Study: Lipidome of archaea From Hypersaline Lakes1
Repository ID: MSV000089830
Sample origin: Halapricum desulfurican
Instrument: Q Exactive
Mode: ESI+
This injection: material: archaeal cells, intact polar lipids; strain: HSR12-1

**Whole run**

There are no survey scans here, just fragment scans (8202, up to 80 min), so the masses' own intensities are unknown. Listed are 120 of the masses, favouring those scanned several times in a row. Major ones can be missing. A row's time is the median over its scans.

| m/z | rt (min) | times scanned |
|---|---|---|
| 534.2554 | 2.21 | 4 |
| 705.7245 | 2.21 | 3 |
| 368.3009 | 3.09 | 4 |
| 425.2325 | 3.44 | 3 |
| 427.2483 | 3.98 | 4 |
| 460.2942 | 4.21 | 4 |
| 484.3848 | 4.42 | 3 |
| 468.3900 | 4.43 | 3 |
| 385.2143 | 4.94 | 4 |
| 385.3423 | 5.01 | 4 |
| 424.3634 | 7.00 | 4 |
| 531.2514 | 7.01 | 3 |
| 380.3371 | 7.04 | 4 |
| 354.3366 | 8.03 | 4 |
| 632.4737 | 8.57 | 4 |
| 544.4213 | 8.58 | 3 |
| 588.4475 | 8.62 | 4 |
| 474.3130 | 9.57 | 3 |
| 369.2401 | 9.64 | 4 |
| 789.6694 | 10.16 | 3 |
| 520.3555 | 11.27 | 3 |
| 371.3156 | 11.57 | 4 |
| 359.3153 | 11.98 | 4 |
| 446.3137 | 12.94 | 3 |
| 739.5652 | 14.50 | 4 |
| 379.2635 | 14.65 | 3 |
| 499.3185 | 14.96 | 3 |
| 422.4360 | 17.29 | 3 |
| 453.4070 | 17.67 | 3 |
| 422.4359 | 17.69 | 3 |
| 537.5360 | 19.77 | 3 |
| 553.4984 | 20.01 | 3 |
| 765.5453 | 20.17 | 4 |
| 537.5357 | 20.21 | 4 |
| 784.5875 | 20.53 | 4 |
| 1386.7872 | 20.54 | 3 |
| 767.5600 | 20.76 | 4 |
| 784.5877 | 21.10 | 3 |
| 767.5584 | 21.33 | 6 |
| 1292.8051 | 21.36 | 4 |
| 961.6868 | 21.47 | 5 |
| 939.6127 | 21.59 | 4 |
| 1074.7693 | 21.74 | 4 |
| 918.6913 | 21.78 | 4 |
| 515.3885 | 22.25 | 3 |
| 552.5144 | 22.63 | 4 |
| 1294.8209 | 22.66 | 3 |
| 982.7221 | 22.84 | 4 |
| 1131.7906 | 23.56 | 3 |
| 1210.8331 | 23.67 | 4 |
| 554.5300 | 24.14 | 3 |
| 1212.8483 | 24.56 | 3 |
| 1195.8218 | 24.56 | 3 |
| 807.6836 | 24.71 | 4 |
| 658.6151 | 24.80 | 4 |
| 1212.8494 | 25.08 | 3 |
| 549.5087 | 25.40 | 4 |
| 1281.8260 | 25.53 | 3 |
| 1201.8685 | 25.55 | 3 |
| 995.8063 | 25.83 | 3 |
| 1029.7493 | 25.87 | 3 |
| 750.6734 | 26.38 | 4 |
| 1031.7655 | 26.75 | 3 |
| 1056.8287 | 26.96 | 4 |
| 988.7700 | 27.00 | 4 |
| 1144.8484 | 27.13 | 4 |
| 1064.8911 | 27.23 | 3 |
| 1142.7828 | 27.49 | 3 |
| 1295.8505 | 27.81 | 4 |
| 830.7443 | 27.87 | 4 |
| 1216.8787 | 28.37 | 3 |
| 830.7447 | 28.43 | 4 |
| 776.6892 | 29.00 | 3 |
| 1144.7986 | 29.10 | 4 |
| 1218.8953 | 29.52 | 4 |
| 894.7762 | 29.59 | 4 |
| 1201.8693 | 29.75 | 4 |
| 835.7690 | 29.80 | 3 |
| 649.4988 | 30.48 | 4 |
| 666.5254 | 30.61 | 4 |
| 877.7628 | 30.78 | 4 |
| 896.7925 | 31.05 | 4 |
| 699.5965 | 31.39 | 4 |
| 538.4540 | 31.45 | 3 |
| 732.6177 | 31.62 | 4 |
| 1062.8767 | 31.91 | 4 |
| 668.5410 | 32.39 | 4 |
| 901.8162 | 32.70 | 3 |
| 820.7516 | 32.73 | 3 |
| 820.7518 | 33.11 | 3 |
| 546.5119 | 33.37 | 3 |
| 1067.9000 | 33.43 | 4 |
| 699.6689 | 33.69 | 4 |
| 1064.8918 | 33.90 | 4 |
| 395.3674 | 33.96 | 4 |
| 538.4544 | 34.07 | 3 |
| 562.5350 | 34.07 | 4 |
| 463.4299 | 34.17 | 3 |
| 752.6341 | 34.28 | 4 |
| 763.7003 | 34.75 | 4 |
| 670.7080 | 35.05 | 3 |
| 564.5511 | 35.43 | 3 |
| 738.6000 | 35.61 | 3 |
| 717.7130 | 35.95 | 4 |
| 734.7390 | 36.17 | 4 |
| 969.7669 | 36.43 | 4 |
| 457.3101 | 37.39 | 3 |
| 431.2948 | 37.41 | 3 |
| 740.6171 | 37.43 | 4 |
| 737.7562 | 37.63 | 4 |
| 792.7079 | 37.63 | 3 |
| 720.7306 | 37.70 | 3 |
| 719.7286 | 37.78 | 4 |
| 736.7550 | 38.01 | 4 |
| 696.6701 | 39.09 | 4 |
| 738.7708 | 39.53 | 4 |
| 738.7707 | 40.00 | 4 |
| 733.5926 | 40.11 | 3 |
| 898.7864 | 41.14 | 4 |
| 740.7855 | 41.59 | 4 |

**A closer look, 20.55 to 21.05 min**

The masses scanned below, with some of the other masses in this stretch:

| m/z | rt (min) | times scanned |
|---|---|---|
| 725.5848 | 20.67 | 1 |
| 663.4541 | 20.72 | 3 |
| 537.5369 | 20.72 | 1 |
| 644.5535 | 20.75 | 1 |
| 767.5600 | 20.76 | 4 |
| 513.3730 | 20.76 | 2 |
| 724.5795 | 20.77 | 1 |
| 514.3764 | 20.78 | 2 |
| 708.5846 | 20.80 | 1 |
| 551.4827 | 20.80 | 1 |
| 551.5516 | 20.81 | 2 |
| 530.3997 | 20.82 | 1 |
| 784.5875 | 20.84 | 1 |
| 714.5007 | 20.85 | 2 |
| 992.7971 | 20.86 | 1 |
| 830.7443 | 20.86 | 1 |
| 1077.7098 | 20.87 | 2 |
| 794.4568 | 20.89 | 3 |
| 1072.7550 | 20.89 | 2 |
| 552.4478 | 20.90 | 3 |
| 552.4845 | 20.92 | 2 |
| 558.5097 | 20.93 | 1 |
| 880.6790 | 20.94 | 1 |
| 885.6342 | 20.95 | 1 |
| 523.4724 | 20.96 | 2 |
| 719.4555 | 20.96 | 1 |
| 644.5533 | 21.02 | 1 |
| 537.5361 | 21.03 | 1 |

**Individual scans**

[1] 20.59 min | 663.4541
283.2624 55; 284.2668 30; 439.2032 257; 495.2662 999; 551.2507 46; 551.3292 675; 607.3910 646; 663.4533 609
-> [M+H]+ of C42H63O4P, probably Tris(2,4-di-tert-butylphenyl)phosphate, CC(C)(C)c1ccc(OP(=O)(Oc2ccc(C(C)(C)C)cc2C(C)(C)C)Oc2ccc(C(C)(C)C)cc2C(C)(C)C)c(C(C)(C)C)c1.

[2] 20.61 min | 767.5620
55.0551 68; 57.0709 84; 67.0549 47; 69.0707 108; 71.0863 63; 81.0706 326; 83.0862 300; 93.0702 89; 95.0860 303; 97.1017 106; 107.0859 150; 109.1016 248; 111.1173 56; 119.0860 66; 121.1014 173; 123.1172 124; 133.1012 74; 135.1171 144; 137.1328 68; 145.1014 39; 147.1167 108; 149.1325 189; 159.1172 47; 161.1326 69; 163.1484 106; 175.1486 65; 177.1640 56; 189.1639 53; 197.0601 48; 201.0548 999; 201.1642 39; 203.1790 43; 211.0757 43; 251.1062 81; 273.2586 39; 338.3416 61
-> Small ions: 163.1484 C12H19+, 137.1328 C10H17+, 135.1171 C10H15+, 123.1172 C9H15+, 121.1014 C9H13+, 119.0860 C9H11+, 111.1173 C8H15+, 109.1016 C8H13+, 107.0859 C8H11+, 97.1017 C7H13+, 95.0860 C7H11+, 93.0702 C7H9+, 83.0862 C6H11+, 81.0706 C6H9+, 71.0863 C5H11+, 69.0707 C5H9+. Formula: undetermined. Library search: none.

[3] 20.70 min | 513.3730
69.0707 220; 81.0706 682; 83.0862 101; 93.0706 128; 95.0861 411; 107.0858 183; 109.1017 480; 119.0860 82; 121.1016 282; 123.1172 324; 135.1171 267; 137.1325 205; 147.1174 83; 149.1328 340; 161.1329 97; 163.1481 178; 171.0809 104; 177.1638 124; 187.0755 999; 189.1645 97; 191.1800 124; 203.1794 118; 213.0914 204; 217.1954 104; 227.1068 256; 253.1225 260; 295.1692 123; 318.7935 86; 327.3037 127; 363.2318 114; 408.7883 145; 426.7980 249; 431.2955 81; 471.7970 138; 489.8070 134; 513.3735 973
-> Ion C36H49O2+, likely [M+H]+ of C36H48O2; structure open.
Fragment ions:
- m/z 69.0707 C5H9+
- m/z 81.0706 C6H9+
- m/z 83.0862 C6H11+
- m/z 93.0706 C7H9+
- m/z 95.0861 C7H11+
- m/z 107.0858 C8H11+
- m/z 109.1017 C8H13+
- m/z 119.0860 C9H11+
- m/z 121.1016 C9H13+
- m/z 123.1172 C9H15+
- m/z 135.1171 C10H15+
- m/z 137.1325 C10H17+
- m/z 147.1174 C11H15+
- m/z 149.1328 C11H17+
- m/z 161.1329 C12H17+
- m/z 163.1481 C12H19+
- m/z 171.0809 C12H11O+
- m/z 177.1638 C13H21+
- m/z 187.0755 C12H11O2+
- m/z 189.1645 C14H21+
- m/z 191.1800 C14H23+
- m/z 213.0914 C14H13O2+
- m/z 217.1954 C16H25+
- m/z 227.1068 C15H15O2+
- m/z 431.2955 C30H39O2+
- m/z 513.3735 C36H49O2+ precursor
Possible structures for C36H48O2 [M+H]+ (probability):
- 0.49 CC(C)=CCCC(C)=CCCC(C)=CCCC(C)=CCCC(C)=CCC1=C(C)C(=O)c2ccccc2C1=O
- 0.51 other

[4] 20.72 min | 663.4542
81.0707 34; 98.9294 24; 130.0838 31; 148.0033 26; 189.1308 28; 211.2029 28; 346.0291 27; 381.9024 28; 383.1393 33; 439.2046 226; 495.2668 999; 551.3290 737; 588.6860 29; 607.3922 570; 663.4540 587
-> Level 2: Tris(2,4-di-tert-butylphenyl)phosphate | C42H63O4P | [M+H]+ | CC(C)(C)c1ccc(OP(=O)(Oc2ccc(C(C)(C)C)cc2C(C)(C)C)Oc2ccc(C(C)(C)C)cc2C(C)(C)C)c(C(C)(C)C)c1.
Fragment ions:
- m/z 439.2046 C26H32O4P+
- m/z 495.2668 C30H40O4P+
- m/z 607.3922 C38H56O4P+
- m/z 663.4540 C42H64O4P+ precursor

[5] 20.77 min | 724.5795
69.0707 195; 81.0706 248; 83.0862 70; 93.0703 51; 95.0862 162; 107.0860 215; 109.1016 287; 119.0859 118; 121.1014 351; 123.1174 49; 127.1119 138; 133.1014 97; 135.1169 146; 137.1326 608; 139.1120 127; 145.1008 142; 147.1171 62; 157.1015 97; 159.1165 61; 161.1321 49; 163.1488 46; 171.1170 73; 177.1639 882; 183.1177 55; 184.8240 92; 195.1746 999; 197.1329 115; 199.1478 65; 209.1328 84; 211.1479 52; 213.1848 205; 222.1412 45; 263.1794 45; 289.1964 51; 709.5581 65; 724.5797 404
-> Small ions: 157.1015 C12H13+, 147.1171 C11H15+, 139.1120 C9H15O+, 133.1014 C10H13+, 127.1119 C8H15O+, 121.1014 C9H13+, 119.0859 C9H11+, 109.1016 C8H13+, 107.0860 C8H11+, 95.0862 C7H11+, 93.0703 C7H9+, 83.0862 C6H11+, 81.0706 C6H9+. Formula: undetermined. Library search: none.

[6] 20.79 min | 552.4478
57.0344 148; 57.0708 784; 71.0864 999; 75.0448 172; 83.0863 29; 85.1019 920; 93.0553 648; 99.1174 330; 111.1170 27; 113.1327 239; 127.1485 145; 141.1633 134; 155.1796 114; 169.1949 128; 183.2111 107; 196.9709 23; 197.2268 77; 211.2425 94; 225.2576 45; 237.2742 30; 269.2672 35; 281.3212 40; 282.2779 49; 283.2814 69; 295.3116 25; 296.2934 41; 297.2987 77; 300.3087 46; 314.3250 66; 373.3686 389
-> [M+NH4]+ of MGMG O-20:0, C29H58O8.
Fragment ions:
- m/z 57.0344 C3H5O+
- m/z 57.0708 C4H9+
- m/z 71.0864 C5H11+
- m/z 75.0448 C3H7O2+
- m/z 85.1019 C6H13+
- m/z 93.0553 C3H9O3+
- m/z 99.1174 C7H15+
- m/z 113.1327 C8H17+
- m/z 127.1485 C9H19+
- m/z 155.1796 C11H23+
- m/z 169.1949 C12H25+
- m/z 183.2111 C13H27+
- m/z 197.2268 C14H29+
- m/z 211.2425 C15H31+
- m/z 281.3212 C20H41+
- m/z 373.3686 C23H49O3+

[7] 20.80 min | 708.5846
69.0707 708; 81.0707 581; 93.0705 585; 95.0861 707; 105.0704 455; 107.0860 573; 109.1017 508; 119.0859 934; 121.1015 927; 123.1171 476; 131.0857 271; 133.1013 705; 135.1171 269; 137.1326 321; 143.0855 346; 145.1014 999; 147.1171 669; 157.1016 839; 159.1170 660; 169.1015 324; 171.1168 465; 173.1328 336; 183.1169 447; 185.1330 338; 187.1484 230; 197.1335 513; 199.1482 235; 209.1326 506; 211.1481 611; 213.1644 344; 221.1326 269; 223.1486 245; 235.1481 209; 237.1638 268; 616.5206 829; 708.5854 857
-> Small ions: 173.1328 C13H17+, 169.1015 C13H13+, 157.1016 C12H13+, 147.1171 C11H15+, 145.1014 C11H13+, 135.1171 C10H15+, 131.0857 C10H11+, 123.1171 C9H15+, 121.1015 C9H13+, 119.0859 C9H11+, 109.1017 C8H13+, 107.0860 C8H11+, 105.0704 C8H9+, 95.0861 C7H11+, 93.0705 C7H9+, 81.0707 C6H9+, 69.0707 C5H9+. Formula: undetermined. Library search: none.

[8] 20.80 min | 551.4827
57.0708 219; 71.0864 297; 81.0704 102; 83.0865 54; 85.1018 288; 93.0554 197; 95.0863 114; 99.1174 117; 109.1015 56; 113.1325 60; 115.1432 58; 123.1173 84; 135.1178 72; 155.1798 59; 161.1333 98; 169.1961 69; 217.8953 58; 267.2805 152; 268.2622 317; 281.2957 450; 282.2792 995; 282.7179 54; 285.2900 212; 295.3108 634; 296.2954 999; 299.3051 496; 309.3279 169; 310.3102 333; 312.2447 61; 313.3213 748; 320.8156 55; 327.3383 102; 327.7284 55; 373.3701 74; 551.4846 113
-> Small ions: 169.1961 C12H25+, 161.1333 C12H17+, 155.1798 C11H23+, 135.1178 C10H15+, 123.1173 C9H15+, 113.1325 C8H17+, 109.1015 C8H13+, 99.1174 C7H15+, 95.0863 C7H11+, 93.0554 C3H9O3+, 85.1018 C6H13+, 81.0704 C6H9+, 71.0864 C5H11+. Formula: undetermined. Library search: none.

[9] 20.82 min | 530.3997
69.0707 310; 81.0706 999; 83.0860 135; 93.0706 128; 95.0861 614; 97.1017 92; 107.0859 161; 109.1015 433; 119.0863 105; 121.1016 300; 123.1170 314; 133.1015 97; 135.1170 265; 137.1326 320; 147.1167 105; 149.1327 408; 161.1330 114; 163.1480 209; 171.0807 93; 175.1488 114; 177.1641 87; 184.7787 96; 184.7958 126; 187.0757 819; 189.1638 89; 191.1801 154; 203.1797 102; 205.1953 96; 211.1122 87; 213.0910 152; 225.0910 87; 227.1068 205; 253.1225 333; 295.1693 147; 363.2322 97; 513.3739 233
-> Tentatively CC(C)=CCCC(C)=CCCC(C)=CCCC(C)=CCCC(C)=CCC1=C(C)C(=O)c2ccccc2C1=O (C36H48O2, [M+NH4]+).
Fragment ions:
- m/z 69.0707 C5H9+
- m/z 81.0706 C6H9+
- m/z 83.0860 C6H11+
- m/z 93.0706 C7H9+
- m/z 95.0861 C7H11+
- m/z 97.1017 C7H13+
- m/z 107.0859 C8H11+
- m/z 109.1015 C8H13+
- m/z 119.0863 C9H11+
- m/z 121.1016 C9H13+
- m/z 123.1170 C9H15+
- m/z 133.1015 C10H13+
- m/z 135.1170 C10H15+
- m/z 137.1326 C10H17+
- m/z 147.1167 C11H15+
- m/z 149.1327 C11H17+
- m/z 161.1330 C12H17+
- m/z 163.1480 C12H19+
- m/z 171.0807 C12H11O+
- m/z 175.1488 C13H19+
- m/z 177.1641 C13H21+
- m/z 187.0757 C12H11O2+
- m/z 189.1638 C14H21+
- m/z 191.1801 C14H23+
- m/z 203.1797 C15H23+
- m/z 205.1953 C15H25+
- m/z 211.1122 C15H15O+
- m/z 213.0910 C14H13O2+
- m/z 227.1068 C15H15O2+
- m/z 253.1225 C17H17O2+
- m/z 513.3739 C36H49O2+
Possible structures for C36H48O2 [M+NH4]+ (probability):
- 0.59 CC(C)=CCCC(C)=CCCC(C)=CCCC(C)=CCCC(C)=CCC1=C(C)C(=O)c2ccccc2C1=O
- 0.41 other

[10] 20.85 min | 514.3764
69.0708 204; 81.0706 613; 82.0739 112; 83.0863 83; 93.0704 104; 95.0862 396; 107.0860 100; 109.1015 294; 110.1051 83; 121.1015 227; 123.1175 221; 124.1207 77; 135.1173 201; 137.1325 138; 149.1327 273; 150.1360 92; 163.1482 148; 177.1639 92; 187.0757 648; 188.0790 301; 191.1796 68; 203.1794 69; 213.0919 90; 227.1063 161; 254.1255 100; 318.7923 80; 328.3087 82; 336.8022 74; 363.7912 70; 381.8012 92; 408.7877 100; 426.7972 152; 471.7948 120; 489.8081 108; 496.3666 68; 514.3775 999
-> Ion C36H49O2+, likely [M+H]+ of C36H48O2; structure open. Class: Prenol lipids. What was isolated is the M+1 isotope of that ion.

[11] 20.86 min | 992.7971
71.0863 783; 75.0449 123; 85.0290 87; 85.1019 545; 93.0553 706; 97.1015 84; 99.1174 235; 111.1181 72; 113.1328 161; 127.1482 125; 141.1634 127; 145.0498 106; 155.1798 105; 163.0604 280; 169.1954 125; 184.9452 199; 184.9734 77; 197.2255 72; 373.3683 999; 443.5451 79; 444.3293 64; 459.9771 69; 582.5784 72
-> Small ions: 169.1954 C12H25+, 155.1798 C11H23+, 113.1328 C8H17+, 99.1174 C7H15+, 97.1015 C7H13+, 93.0553 C3H9O3+, 85.1019 C6H13+, 85.0290 C4H5O2+, 75.0449 C3H7O2+, 71.0863 C5H11+. Formula: undetermined. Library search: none.

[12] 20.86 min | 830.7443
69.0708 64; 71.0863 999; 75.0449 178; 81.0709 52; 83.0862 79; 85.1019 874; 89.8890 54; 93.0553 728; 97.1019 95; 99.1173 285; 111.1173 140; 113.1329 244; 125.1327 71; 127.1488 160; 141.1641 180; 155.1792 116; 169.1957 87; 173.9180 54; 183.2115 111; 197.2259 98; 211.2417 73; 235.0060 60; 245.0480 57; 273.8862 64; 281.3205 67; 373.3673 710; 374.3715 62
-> Small ions: 169.1957 C12H25+, 141.1641 C10H21+, 127.1488 C9H19+, 125.1327 C9H17+, 113.1329 C8H17+, 111.1173 C8H15+, 99.1173 C7H15+, 97.1019 C7H13+, 93.0553 C3H9O3+, 85.1019 C6H13+, 83.0862 C6H11+, 75.0449 C3H7O2+, 71.0863 C5H11+. Formula: undetermined. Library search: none.

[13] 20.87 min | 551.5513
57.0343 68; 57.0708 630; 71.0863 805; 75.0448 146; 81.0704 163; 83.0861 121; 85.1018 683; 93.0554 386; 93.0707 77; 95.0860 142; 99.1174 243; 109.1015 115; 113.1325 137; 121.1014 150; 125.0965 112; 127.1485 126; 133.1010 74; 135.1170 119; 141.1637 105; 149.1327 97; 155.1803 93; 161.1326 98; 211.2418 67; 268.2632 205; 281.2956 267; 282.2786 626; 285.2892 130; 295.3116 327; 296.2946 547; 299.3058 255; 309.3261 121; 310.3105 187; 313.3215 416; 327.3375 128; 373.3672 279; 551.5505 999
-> Best ion formula, uncertain: C35H71N2O2+.
Fragment ions:
- m/z 57.0343 C3H5O+
- m/z 57.0708 C4H9+
- m/z 71.0863 C5H11+
- m/z 75.0448 C3H7O2+
- m/z 81.0704 C6H9+
- m/z 83.0861 C6H11+
- m/z 85.1018 C6H13+
- m/z 93.0707 C7H9+
- m/z 95.0860 C7H11+
- m/z 99.1174 C7H15+
- m/z 109.1015 C8H13+
- m/z 113.1325 C8H17+
- m/z 121.1014 C9H13+
- m/z 125.0965 C8H13O+
- m/z 127.1485 C9H19+
- m/z 133.1010 C10H13+
- m/z 135.1170 C10H15+
- m/z 141.1637 C10H21+
- m/z 149.1327 C11H17+
- m/z 155.1803 C11H23+
- m/z 161.1326 C12H17+
- m/z 281.2956 C18H37N2+
- m/z 295.3116 C19H39N2+
- m/z 551.5505 C35H71N2O2+ precursor
Possible structures for C35H70N2O2 [M+H]+ (probability):
- 0.21 N-[2-(hexadecanoylamino)ethyl]heptadecanamide, CCCCCCCCCCCCCCCCC(=O)NCCNC(=O)CCCCCCCCCCCCCCC
- 0.08 N-[(hexadecanoylamino)methyl]octadecanamide, CCCCCCCCCCCCCCCCCC(=O)NCNC(=O)CCCCCCCCCCCCCCC
- 0.07 N-[3-(hexadecanoylamino)propyl]hexadecanamide, CCCCCCCCCCCCCCCC(=O)NCCCNC(=O)CCCCCCCCCCCCCCC
- 0.64 other

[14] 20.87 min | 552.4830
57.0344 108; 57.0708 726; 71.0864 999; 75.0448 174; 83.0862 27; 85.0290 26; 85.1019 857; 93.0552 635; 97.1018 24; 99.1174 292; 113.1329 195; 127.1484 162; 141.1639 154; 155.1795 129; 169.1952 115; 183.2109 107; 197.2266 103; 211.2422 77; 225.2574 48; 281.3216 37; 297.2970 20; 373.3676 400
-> Small ions: 127.1484 C9H19+, 113.1329 C8H17+, 99.1174 C7H15+, 93.0552 C3H9O3+, 85.1019 C6H13+, 75.0448 C3H7O2+, 71.0864 C5H11+. Formula: undetermined. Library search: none.

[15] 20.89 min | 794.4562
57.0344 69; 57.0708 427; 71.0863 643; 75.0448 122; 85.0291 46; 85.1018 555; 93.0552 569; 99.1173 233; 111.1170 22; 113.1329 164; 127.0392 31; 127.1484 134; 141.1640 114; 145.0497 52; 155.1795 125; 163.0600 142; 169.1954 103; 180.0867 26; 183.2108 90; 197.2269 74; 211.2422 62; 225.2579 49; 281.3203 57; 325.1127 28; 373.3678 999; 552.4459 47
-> Small ions: 169.1954 C12H25+, 141.1640 C10H21+, 127.1484 C9H19+, 113.1329 C8H17+, 99.1173 C7H15+, 93.0552 C3H9O3+, 85.1018 C6H13+, 75.0448 C3H7O2+, 71.0863 C5H11+. Formula: undetermined. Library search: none.

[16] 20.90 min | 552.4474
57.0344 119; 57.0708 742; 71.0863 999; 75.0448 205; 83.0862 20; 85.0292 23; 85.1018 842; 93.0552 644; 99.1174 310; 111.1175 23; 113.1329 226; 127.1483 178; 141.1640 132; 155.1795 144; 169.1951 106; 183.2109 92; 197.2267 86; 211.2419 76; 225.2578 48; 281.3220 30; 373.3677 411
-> [M+NH4]+ of MGMG O-20:0, C29H58O8.
Fragment ions:
- m/z 57.0344 C3H5O+
- m/z 57.0708 C4H9+
- m/z 71.0863 C5H11+
- m/z 75.0448 C3H7O2+
- m/z 85.1018 C6H13+
- m/z 93.0552 C3H9O3+
- m/z 99.1174 C7H15+
- m/z 113.1329 C8H17+
- m/z 127.1483 C9H19+
- m/z 141.1640 C10H21+
- m/z 155.1795 C11H23+
- m/z 169.1951 C12H25+
- m/z 183.2109 C13H27+
- m/z 197.2267 C14H29+
- m/z 225.2578 C16H33+

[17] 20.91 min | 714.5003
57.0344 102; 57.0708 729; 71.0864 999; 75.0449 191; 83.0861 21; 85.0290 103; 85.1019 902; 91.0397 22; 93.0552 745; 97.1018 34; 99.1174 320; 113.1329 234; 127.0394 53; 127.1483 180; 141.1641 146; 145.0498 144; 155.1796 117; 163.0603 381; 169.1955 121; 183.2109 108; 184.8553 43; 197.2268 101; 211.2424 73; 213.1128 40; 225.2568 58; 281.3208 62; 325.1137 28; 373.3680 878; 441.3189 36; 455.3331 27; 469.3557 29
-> Small ions: 169.1955 C12H25+, 141.1641 C10H21+, 127.1483 C9H19+, 127.0394 C6H7O3+, 113.1329 C8H17+, 99.1174 C7H15+, 93.0552 C3H9O3+, 85.1019 C6H13+, 85.0290 C4H5O2+, 75.0449 C3H7O2+. Formula: undetermined. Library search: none.

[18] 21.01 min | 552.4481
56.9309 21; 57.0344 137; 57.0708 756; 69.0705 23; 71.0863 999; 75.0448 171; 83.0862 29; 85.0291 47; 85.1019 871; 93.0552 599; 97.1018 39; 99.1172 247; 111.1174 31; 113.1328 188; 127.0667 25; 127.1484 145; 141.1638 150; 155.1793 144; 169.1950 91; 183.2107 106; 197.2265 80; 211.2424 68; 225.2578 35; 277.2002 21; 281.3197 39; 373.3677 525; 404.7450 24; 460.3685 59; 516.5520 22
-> [M+NH4]+ of MGMG O-20:0, C29H58O8.
Fragment ions:
- m/z 57.0344 C3H5O+
- m/z 57.0708 C4H9+
- m/z 71.0863 C5H11+
- m/z 75.0448 C3H7O2+
- m/z 85.0291 C4H5O2+
- m/z 85.1019 C6H13+
- m/z 93.0552 C3H9O3+
- m/z 99.1172 C7H15+
- m/z 113.1328 C8H17+
- m/z 127.1484 C9H19+
- m/z 141.1638 C10H21+
- m/z 155.1793 C11H23+
- m/z 169.1950 C12H25+
- m/z 183.2107 C13H27+
- m/z 197.2265 C14H29+
- m/z 211.2424 C15H31+

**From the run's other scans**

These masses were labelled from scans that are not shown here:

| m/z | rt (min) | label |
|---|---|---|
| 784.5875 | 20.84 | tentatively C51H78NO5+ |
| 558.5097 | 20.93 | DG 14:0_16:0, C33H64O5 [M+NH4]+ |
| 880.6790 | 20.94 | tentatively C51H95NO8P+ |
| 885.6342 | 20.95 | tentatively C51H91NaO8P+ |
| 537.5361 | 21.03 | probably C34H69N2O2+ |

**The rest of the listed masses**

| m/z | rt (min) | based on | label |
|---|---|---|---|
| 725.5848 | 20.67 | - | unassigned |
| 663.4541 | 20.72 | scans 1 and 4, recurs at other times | likely Tris(2,4-di-tert-butylphenyl)phosphate, C42H63O4P [M+H]+, usually a lab contaminant (perhaps background, or a peak's tail) |
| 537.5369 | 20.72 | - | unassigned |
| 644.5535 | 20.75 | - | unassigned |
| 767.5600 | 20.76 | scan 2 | unassigned |
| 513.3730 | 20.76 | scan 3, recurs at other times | probably C36H48O2 [M+H]+ (perhaps background, or a peak's tail) |
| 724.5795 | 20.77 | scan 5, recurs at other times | unassigned (perhaps background, or a peak's tail) |
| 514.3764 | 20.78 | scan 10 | perhaps an isotope peak of C36H49O2+ |
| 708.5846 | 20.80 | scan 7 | unassigned |
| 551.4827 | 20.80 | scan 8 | unassigned |
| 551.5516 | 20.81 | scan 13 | tentatively C35H71N2O2+ |
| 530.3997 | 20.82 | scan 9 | tentatively CC(C)=CCCC(C)=CCCC(C)=CCCC(C)=CCCC(C)=CCC1=C(C)C(=O)c2ccccc2C1=O, C36H48O2 [M+NH4]+ |
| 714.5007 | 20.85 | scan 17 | unassigned |
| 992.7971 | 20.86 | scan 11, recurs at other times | unassigned (perhaps background, or a peak's tail) |
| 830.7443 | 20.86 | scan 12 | unassigned |
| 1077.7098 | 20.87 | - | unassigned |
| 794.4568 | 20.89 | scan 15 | unassigned |
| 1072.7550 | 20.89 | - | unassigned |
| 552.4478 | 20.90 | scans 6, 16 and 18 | MGMG O-20:0, C29H58O8 [M+NH4]+ |
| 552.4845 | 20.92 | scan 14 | unassigned |
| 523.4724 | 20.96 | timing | probably [M+H-H2O]+ of the molecule that gives 558.5097 (DG 14:0_16:0) |
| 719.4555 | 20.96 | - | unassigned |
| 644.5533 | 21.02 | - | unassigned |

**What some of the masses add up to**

- At 20.93 min, 2 masses probably come from one molecule, DG 14:0_16:0 (C33H64O5): 558.5097 [M+NH4]+ and 523.4724 [M+H-H2O]+.